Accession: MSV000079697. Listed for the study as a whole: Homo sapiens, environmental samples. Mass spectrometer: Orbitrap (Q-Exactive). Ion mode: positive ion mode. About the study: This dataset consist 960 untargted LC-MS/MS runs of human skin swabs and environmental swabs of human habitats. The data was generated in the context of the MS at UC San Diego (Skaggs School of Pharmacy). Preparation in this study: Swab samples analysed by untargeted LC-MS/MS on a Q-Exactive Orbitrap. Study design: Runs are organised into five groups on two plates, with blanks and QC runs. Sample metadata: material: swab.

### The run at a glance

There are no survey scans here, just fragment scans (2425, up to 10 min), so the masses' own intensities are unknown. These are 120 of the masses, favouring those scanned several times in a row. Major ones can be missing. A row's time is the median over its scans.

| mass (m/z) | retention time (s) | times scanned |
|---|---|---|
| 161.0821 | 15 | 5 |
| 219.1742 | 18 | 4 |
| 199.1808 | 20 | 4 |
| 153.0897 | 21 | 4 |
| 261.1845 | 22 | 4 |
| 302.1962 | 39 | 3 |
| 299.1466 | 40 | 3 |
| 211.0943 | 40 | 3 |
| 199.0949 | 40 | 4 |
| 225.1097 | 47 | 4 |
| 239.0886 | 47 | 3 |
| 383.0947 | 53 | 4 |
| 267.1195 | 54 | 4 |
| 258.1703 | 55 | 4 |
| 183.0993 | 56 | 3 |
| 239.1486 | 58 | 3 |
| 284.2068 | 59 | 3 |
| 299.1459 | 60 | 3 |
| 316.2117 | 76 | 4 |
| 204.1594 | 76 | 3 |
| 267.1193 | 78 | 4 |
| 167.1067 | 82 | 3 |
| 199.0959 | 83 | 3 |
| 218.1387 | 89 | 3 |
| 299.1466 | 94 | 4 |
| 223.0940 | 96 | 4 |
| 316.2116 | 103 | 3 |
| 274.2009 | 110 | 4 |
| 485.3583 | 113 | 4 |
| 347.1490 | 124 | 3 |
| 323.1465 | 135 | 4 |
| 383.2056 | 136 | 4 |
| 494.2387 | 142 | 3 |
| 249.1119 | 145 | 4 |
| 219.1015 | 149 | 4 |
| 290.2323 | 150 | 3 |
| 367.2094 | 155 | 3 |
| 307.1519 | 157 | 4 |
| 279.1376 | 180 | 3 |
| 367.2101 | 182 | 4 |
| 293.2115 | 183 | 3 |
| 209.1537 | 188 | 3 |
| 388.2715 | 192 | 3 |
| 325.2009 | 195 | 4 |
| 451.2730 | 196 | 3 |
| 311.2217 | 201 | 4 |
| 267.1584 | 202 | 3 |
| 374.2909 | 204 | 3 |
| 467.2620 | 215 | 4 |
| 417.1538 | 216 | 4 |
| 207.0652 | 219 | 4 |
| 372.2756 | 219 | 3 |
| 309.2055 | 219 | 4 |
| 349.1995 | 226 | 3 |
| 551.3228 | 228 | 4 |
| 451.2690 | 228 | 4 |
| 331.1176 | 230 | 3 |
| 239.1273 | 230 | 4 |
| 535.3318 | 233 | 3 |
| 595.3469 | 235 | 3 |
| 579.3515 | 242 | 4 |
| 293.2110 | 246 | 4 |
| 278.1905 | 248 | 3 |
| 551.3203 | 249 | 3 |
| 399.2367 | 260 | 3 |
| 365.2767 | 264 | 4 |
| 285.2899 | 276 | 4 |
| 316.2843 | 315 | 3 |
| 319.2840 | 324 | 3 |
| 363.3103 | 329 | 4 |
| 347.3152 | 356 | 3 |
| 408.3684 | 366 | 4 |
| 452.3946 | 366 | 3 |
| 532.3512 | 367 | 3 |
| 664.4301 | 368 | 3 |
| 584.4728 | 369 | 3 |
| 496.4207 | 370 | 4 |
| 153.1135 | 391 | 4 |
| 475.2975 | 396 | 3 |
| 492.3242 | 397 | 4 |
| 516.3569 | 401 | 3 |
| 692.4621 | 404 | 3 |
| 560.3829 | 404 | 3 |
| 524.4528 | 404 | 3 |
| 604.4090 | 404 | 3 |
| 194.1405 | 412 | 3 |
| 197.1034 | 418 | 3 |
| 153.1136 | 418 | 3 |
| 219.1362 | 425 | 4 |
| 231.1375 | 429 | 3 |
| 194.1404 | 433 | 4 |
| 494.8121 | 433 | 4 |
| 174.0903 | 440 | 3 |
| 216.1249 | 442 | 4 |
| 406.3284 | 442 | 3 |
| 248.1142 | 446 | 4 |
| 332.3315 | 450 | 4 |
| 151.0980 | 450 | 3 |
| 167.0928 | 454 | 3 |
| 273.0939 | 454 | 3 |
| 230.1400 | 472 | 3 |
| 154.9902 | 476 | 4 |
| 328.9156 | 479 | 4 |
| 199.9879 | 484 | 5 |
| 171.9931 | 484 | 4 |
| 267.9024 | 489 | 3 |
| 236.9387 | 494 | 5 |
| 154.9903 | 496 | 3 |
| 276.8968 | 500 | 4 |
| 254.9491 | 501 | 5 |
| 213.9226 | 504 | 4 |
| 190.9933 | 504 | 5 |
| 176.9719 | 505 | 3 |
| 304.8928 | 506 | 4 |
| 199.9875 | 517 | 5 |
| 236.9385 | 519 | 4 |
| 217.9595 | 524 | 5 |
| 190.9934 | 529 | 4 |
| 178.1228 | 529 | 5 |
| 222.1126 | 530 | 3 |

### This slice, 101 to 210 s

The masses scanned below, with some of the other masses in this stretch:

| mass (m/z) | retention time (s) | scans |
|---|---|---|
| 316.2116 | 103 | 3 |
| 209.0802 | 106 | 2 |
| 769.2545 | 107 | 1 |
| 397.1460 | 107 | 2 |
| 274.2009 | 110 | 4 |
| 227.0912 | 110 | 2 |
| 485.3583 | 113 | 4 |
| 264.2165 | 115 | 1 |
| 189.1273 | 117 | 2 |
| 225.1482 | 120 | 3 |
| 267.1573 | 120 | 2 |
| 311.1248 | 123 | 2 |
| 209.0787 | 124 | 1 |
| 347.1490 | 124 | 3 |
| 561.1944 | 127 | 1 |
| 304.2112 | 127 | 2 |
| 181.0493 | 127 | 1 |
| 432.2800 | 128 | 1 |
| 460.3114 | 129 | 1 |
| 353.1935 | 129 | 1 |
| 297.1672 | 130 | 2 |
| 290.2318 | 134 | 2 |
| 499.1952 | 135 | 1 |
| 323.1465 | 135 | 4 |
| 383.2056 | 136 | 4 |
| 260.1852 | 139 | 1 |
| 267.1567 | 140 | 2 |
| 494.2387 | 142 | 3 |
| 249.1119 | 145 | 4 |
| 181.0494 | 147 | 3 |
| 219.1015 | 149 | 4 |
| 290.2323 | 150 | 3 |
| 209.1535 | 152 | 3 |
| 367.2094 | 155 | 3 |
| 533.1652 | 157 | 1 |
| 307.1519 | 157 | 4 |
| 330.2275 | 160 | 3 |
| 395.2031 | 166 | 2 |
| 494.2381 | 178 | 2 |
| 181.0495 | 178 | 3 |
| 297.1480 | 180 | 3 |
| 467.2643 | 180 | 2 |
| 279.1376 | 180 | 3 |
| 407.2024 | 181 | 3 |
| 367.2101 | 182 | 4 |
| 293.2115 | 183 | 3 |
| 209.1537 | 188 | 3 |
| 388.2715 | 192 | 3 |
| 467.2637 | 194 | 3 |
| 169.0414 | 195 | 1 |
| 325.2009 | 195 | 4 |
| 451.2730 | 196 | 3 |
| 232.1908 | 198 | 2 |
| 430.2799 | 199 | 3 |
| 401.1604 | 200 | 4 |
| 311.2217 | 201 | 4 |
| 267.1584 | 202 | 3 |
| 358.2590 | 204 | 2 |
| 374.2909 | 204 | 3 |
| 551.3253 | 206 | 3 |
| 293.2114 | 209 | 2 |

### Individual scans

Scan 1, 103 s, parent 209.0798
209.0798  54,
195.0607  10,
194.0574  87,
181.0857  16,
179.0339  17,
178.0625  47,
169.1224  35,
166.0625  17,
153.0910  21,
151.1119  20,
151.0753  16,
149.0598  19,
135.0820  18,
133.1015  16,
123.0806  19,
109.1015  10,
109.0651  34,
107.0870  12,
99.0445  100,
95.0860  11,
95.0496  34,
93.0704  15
C11H13O4+; most likely C11H12O4 as [M+H]+. No structure assigned. Confidence 0.82.
Chance of each structure for C11H12O4 [M+H]+:
- 4,6,7-trimethoxy-1-benzofuran, COc1cc(OC)c2ccoc2c1OC (0.21)
- 4,5,7-trimethoxy-2-benzofuran, COc1cc(OC)c2cocc2c1OC (0.04)
- 4,5,6-trimethoxy-1-benzofuran, COc1cc2occc2c(OC)c1OC (0.04)
- none of these (0.71)
Peak formulas, by exact mass:
- 209.0798 = precursor
- 194.0574 = C10H10O4+•
- 181.0857 = C10H13O3+ (loss of CO)
- 179.0339 = C9H7O4+ (loss of C2H6)
- 178.0625 = C10H10O3+•
- 166.0625 = C9H10O3+•
- 153.0910 = C9H13O2+ (loss of C2O2)
- 151.0753 = C9H11O2+ (loss of C2H2O2)
- 149.0598 = C9H9O2+ (loss of C2H4O2)
- 123.0806 = C8H11O+ (loss of C3H2O3)
- 109.1015 = C8H13+ (loss of C3O4)
- 109.0651 = C7H9O+
- 99.0445 = C5H7O2+
- 95.0860 = C7H11+
- 95.0496 = C6H7O+
- 93.0704 = C7H9+

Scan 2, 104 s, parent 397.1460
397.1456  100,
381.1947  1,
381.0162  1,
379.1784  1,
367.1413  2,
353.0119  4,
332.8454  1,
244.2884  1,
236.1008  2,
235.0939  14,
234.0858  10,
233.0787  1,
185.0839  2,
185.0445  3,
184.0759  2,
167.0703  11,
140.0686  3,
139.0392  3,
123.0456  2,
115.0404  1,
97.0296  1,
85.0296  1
C17H26NaO9+; most likely C17H26O9 as [M+Na]+. No structure assigned. Confidence 0.75.
Chance of each structure for C17H26O9 [M+Na]+:
- Dihydrosyringin, COc1cc(CCCO)cc(OC)c1OC1OC(CO)C(O)C(O)C1O (0.25)
- none of these (0.75)
Peak formulas, by exact mass:
- 397.1456 = precursor
- 235.0939 = C11H16NaO4+
- 234.0858 = C11H15NaO4+•
- 185.0445 = C8H9O5+
- 167.0703 = C9H11O3+
- 139.0392 = C7H7O3+

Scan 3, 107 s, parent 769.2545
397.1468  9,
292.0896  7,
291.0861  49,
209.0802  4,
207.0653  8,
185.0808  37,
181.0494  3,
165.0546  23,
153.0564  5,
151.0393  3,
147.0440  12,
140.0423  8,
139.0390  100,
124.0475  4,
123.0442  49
Tentative composition C35H45O19+. Confidence 0.67.
Peak formulas, by exact mass:
- 291.0861 = C15H15O6+
- 207.0653 = C11H11O4+
- 185.0808 = C9H13O4+
- 165.0546 = C9H9O3+
- 147.0440 = C9H7O2+
- 139.0390 = C7H7O3+
- 123.0442 = C7H7O2+

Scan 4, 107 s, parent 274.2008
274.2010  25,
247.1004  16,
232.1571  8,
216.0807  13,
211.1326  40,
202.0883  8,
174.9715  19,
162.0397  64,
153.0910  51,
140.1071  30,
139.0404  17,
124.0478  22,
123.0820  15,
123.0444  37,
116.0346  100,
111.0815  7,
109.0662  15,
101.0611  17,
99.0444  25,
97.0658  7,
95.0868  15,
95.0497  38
Tentative composition C14H28NO4+. This scan alone may not settle the call. Confidence 0.81.
Peak formulas, by exact mass:
- 274.2010 = precursor
- 211.1326 = C12H19O3+
- 140.1071 = C8H14NO+
- 123.0444 = C7H7O2+
- 116.0346 = C4H6NO3+
- 111.0815 = C7H11O+
- 99.0444 = C5H7O2+
- 97.0658 = C6H9O+
- 95.0497 = C6H7O+

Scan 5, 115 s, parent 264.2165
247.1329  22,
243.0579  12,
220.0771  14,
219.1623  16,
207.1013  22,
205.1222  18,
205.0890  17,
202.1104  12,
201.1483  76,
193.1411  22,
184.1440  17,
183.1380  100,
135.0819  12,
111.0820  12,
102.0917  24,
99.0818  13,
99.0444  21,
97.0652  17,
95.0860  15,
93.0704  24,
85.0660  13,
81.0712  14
Tentative composition C13H30NO4+.

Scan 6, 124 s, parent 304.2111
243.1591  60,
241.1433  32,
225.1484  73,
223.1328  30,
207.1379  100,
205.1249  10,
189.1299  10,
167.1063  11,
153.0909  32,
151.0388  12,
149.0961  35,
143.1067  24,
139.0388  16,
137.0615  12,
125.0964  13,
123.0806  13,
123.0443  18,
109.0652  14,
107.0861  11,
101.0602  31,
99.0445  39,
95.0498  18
Tentative composition C15H30NO5+. This scan alone may not settle the call. Confidence 0.73.
Peak formulas, by exact mass:
- 243.1591 = C13H23O4+ (loss of C2H7NO)
- 241.1433 = C13H21O4+
- 225.1484 = C13H21O3+
- 223.1328 = C13H19O3+
- 207.1379 = C13H19O2+
- 167.1063 = C10H15O2+
- 153.0909 = C9H13O2+
- 151.0388 = C8H7O3+
- 149.0961 = C10H13O+
- 143.1067 = C8H15O2+
- 139.0388 = C7H7O3+
- 125.0964 = C8H13O+
- 123.0806 = C8H11O+
- 123.0443 = C7H7O2+
- 109.0652 = C7H9O+
- 107.0861 = C8H11+
- 101.0602 = C5H9O2+
- 99.0445 = C5H7O2+
- 95.0498 = C6H7O+

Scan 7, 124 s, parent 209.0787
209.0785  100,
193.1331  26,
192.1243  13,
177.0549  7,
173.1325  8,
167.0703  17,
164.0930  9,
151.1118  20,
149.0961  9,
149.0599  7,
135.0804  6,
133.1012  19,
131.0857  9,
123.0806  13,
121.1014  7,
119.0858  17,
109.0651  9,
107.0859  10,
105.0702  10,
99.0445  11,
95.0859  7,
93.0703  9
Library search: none. No formula scored well. Fragments with one fitting formula: 123.0806 C8H11O+, 109.0651 C7H9O+, 107.0859 C8H11+, 99.0445 C5H7O2+, 95.0859 C7H11+, 93.0703 C7H9+.

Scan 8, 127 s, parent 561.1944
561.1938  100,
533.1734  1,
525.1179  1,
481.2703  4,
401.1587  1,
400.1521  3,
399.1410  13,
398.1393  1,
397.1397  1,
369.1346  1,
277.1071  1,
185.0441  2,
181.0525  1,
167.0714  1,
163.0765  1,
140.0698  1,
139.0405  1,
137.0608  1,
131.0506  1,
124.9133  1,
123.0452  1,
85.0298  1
C26H34NaO12+; most likely C26H34O12 as [M+Na]+. No structure assigned. Confidence 0.97.
Peak formulas, by exact mass:
- 561.1938 = precursor
- 400.1521 = C22H24O7+•
- 399.1410 = C20H24NaO7+
- 369.1346 = C21H21O6+
- 277.1071 = C15H17O5+
- 185.0441 = C8H9O5+

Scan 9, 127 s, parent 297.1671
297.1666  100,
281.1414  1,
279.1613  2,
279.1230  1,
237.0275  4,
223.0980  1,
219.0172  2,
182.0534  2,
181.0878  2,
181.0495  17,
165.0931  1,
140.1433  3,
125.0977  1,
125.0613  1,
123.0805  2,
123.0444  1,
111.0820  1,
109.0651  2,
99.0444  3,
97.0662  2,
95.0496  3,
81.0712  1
Tentative composition C14H26NaO5+. This spectrum alone may not be enough to confirm it.

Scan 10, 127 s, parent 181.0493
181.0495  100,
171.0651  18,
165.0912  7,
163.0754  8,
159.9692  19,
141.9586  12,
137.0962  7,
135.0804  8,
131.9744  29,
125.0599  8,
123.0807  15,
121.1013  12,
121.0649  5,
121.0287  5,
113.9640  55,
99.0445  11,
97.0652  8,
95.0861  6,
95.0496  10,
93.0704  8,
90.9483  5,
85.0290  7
Composition C9H9O4+; not identified further. Some main peaks are unassigned, so the spectrum may be mixed.

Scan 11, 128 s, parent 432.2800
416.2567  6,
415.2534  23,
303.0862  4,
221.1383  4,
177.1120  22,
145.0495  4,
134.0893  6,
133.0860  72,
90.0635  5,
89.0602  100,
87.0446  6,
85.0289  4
Likely Nonaethylene glycol, OCCOCCOCCOCCOCCOCCOCCOCCOCCO (C18H38O10, [M+NH4]+). Confidence 0.87. Likely class: Organooxygen compounds.
Chance of each structure for C18H38O10 [M+NH4]+:
- Nonaethylene glycol, OCCOCCOCCOCCOCCOCCOCCOCCOCCO (0.87)
- none of these (0.13)
Peak formulas, by exact mass:
- 415.2534 = C18H39O10+ (loss of NH3)
- 221.1383 = C10H21O5+ (*CCOCCOCCOCCOCCO)
- 177.1120 = C8H17O4+ (*CCOCCOCCOCCO)
- 133.0860 = C6H13O3+ (*CCOCCOCCO)
- 89.0602 = C4H9O2+ (*CCOCCO)
- 87.0446 = C4H7O2+
- 85.0289 = C4H5O2+

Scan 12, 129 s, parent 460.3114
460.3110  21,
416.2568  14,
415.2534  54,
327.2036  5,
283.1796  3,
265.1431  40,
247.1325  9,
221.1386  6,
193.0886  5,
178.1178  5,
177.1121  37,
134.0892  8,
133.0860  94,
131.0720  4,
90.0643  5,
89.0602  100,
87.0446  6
Tentatively PEG-10EO, CCOCCOCCOCCOCCOCCOCCOCCOCCOCCO (C20H42O10, [M+NH4]+). Confidence 0.53.
Chance of each structure for C20H42O10 [M+NH4]+:
- PEG-10EO, CCOCCOCCOCCOCCOCCOCCOCCOCCOCCO (0.53)
- none of these (0.47)
Peak formulas, by exact mass:
- 460.3110 = precursor
- 415.2534 = C18H39O10+ (loss of C2H7N)
- 247.1325 = C15H19O3+
- 221.1386 = C10H21O5+
- 177.1121 = C8H17O4+
- 133.0860 = C6H13O3+
- 89.0602 = C4H9O2+
- 87.0446 = C4H7O2+

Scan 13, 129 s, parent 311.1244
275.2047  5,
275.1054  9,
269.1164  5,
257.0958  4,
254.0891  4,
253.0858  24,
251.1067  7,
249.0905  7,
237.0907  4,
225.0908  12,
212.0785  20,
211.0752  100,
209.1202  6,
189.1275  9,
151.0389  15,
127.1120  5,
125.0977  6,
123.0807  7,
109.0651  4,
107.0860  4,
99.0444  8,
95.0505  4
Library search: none. No formula scored well. Fragments with one fitting formula: 127.1120 C8H15O+, 123.0807 C8H11O+, 99.0444 C5H7O2+.

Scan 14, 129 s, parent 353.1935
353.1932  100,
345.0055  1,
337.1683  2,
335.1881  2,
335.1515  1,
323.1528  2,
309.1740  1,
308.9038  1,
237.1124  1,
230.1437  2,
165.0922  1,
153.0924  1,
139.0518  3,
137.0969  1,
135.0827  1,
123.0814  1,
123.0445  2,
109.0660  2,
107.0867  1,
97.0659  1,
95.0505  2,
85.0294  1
Tentative composition C17H30NaO6+. This spectrum alone may not be enough to confirm it.

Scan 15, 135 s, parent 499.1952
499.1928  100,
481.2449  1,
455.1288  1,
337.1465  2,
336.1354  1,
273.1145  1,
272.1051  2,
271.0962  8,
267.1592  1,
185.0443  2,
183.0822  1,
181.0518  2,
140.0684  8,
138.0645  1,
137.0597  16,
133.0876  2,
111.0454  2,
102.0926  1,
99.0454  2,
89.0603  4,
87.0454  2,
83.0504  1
C25H32NaO9+; most likely C25H32O9 as [M+Na]+. No structure assigned. This scan alone may not settle the call. Confidence 0.76.
Peak formulas, by exact mass:
- 499.1928 = precursor
- 272.1051 = C16H16O4+•
- 271.0962 = C16H15O4+
- 267.1592 = C15H23O4+
- 185.0443 = C8H9O5+
- 137.0597 = C8H9O2+
- 89.0603 = C4H9O2+

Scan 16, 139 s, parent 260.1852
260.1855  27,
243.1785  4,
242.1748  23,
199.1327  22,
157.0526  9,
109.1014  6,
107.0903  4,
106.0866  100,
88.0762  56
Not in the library, but it fragments like a known compound (O=C(CCCCCCCCCO)N(CCO)CCO) offset by -16.0313 = -CH4. 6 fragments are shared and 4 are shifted. That gives C13H25NO4 ([M+H]+). The formula is firmer than the structure.
Peak formulas, by exact mass:
- 260.1855 = precursor
- 242.1748 = C13H24NO3+ (loss of H2O)
- 199.1327 = C11H19O3+ (loss of C2H7NO)
- 106.0866 = C4H12NO2+
- 88.0762 = C4H10NO+

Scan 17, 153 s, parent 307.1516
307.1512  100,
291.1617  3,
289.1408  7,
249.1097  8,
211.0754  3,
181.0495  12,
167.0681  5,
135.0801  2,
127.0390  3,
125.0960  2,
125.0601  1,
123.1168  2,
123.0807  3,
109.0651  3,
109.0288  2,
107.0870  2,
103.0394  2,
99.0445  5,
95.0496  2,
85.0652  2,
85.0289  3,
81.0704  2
C15H24NaO5+; most likely C15H24O5 as [M+Na]+. No structure assigned. Confidence 0.94.
Peak formulas, by exact mass:
- 307.1512 = precursor
- 289.1408 = C15H22NaO4+ (loss of H2O)
- 249.1097 = C12H18NaO4+ (loss of C3H6O)
- 181.0495 = C9H9O4+
- 167.0681 = C7H12NaO3+
- 135.0801 = C9H11O+
- 127.0390 = C6H7O3+
- 125.0960 = C8H13O+
- 125.0601 = C7H9O2+
- 123.1168 = C9H15+
- 123.0807 = C8H11O+
- 109.0651 = C7H9O+
- 109.0288 = C6H5O2+
- 103.0394 = C4H7O3+
- 99.0445 = C5H7O2+
- 95.0496 = C6H7O+
- 85.0652 = C5H9O+
- 85.0289 = C4H5O2+
- 81.0704 = C6H9+

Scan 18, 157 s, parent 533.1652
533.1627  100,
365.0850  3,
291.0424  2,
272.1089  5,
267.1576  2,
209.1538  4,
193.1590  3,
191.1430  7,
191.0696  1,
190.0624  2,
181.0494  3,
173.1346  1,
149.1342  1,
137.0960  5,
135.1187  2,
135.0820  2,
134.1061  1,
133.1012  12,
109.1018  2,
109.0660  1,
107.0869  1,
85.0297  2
C24H30NaO12+; most likely C24H30O12 as [M+Na]+. No structure assigned. Confidence 0.95.
Peak formulas, by exact mass:
- 533.1627 = precursor
- 365.0850 = C15H18NaO9+
- 267.1576 = C13H24NaO4+
- 209.1538 = C13H21O2+
- 193.1590 = C13H21O+
- 191.1430 = C13H19O+
- 191.0696 = C11H11O3+
- 190.0624 = C11H10O3+•
- 181.0494 = C9H9O4+
- 137.0960 = C9H13O+
- 133.1012 = C10H13+
- 109.1018 = C8H13+

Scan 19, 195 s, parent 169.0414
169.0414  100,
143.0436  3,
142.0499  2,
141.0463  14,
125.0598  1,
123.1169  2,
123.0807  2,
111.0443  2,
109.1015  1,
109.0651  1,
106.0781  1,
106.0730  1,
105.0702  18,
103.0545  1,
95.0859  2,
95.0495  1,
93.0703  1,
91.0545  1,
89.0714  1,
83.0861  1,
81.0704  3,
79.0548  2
C9H10ClO+; most likely C9H9ClO as [M+H]+. No structure assigned. Confidence 0.91.
Peak formulas, by exact mass:
- 169.0414 = precursor
- 141.0463 = C8H10Cl+ (loss of CO)
- 109.0651 = C7H9O+ (loss of C2HCl)
- 105.0702 = C8H9+ (loss of CHClO)
- 103.0545 = C8H7+ (loss of CH3ClO)
- 95.0495 = C6H7O+ (loss of C3H3Cl)
- 93.0703 = C7H9+ (loss of C2HClO)
- 91.0545 = C7H7+ (loss of C2H3ClO)
- 81.0704 = C6H9+ (loss of C3HClO)
- 79.0548 = C6H7+ (loss of C3H3ClO)

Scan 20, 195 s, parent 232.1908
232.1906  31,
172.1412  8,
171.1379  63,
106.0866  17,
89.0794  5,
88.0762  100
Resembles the [M+H]+ spectrum of Lauryl diethanolamide (CCCCCCCCCCCC(=O)N(CCO)CCO, m/z 288.2533); the precursor differs by -C4H8. (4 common, 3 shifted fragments) So [M+H]+ of C12H25NO3. Suggests C4H8 fewer (shorter chain). The formula is firmer than the structure.
Peak formulas, by exact mass:
- 232.1906 = precursor
- 171.1379 = C10H19O2+ (loss of C2H7NO)
- 106.0866 = C4H12NO2+
- 88.0762 = C4H10NO+

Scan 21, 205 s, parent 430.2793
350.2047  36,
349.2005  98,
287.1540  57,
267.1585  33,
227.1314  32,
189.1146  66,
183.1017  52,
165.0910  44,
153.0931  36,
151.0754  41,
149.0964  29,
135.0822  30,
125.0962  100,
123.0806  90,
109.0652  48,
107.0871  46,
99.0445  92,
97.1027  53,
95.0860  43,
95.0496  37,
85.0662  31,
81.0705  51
Composition C22H40NO7+; not identified further. Confidence 0.98.
Peak formulas, by exact mass:
- 349.2005 = C20H29O5+
- 267.1585 = C15H23O4+
- 227.1314 = C15H17NO+•
- 189.1146 = C12H15NO+•
- 183.1017 = C10H15O3+
- 165.0910 = C10H13O2+
- 151.0754 = C9H11O2+
- 149.0964 = C10H13O+
- 125.0962 = C8H13O+
- 123.0806 = C8H11O+
- 109.0652 = C7H9O+
- 99.0445 = C5H7O2+
- 95.0860 = C7H11+
- 95.0496 = C6H7O+
- 81.0705 = C6H9+

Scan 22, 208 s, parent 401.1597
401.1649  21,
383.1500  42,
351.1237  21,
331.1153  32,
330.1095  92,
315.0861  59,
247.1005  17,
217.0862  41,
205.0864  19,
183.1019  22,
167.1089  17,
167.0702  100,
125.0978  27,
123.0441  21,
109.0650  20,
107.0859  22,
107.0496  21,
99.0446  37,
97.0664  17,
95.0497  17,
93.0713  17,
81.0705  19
C22H26O8, seen as [M+H-H2O]+; assigned to syringaresinol, COc1cc(C2OCC3C(c4cc(OC)c(O)c(OC)c4)OCC23)cc(OC)c1O. Confidence 0.92.
Chance of each structure for C22H26O8 [M+H-H2O]+:
- syringaresinol, COc1cc(C2OCC3C(c4cc(OC)c(O)c(OC)c4)OCC23)cc(OC)c1O (0.92)
- none of these (0.08)
Peak formulas, by exact mass:
- 383.1500 = C22H23O6+ (loss of H2O)
- 351.1237 = C21H19O5+
- 330.1095 = C18H18O6+•
- 315.0861 = C17H15O6+ (loss of C5H10O)
- 217.0862 = C13H13O3+
- 205.0864 = C12H13O3+
- 183.1019 = C10H15O3+
- 167.0702 = C9H11O3+
- 123.0441 = C7H7O2+
- 109.0650 = C7H9O+
- 107.0859 = C8H11+
- 107.0496 = C7H7O+
- 99.0446 = C5H7O2+
- 95.0497 = C6H7O+
- 81.0705 = C6H9+

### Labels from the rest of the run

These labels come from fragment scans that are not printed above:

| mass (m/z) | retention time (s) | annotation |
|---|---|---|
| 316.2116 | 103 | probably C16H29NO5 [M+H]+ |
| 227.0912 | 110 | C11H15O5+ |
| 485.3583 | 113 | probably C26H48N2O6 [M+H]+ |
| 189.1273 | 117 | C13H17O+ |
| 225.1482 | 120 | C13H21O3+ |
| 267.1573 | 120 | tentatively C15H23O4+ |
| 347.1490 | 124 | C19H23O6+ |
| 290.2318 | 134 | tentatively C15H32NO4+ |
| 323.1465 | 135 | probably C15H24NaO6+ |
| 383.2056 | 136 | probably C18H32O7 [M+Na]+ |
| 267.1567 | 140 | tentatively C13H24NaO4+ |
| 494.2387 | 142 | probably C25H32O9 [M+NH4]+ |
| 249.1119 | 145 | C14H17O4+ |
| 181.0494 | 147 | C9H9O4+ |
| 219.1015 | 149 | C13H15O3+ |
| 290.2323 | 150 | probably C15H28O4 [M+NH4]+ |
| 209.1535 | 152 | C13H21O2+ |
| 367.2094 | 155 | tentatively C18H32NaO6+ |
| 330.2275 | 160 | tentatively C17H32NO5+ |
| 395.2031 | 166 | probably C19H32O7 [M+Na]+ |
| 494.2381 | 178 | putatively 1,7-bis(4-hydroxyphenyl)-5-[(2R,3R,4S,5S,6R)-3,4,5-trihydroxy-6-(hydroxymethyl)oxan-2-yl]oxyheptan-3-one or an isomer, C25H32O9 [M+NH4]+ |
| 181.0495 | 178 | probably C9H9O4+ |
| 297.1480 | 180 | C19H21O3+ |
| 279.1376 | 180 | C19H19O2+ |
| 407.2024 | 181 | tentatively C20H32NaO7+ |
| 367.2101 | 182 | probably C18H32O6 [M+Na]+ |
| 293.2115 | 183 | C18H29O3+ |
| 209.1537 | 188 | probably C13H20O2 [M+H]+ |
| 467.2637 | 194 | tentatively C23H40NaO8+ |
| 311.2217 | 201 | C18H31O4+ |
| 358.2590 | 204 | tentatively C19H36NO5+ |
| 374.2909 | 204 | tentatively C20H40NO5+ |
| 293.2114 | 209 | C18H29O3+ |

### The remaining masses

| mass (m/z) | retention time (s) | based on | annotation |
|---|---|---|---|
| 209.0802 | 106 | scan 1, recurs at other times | probably C11H12O4 [M+H]+ (perhaps background, or a peak's tail) |
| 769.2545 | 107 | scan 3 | tentatively C35H45O19+ |
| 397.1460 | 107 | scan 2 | probably C17H26O9 [M+Na]+ |
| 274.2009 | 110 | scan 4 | tentatively C14H28NO4+ |
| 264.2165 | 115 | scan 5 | tentatively C13H30NO4+ |
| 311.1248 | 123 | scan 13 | unassigned |
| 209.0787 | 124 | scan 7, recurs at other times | unassigned (perhaps background, or a peak's tail) |
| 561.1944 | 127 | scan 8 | probably C26H34O12 [M+Na]+ |
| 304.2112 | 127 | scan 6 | tentatively C15H30NO5+ |
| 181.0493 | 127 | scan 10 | probably C9H9O4+ (the spectrum may be mixed) |
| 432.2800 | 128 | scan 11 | likely Nonaethylene glycol, C18H38O10 [M+NH4]+, usually a lab contaminant |
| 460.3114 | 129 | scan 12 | tentatively PEG-10EO, C20H42O10 [M+NH4]+, usually a lab contaminant |
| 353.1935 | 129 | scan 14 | tentatively C17H30NaO6+ |
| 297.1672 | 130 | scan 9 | tentatively C14H26NaO5+ |
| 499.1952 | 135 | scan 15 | probably C25H32O9 [M+Na]+ |
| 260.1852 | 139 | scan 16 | probably C13H25NO4 [M+H]+ |
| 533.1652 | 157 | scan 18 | probably C24H30O12 [M+Na]+ |
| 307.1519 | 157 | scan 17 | probably C15H24O5 [M+Na]+ |
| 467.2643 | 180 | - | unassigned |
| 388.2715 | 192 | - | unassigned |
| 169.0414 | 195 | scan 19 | probably C9H9ClO [M+H]+ |
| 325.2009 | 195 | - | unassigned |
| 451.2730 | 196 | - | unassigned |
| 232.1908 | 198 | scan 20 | probably C12H25NO3 [M+H]+ |
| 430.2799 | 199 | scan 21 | C22H40NO7+ |
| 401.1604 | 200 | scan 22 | syringaresinol, C22H26O8 [M+H-H2O]+ |
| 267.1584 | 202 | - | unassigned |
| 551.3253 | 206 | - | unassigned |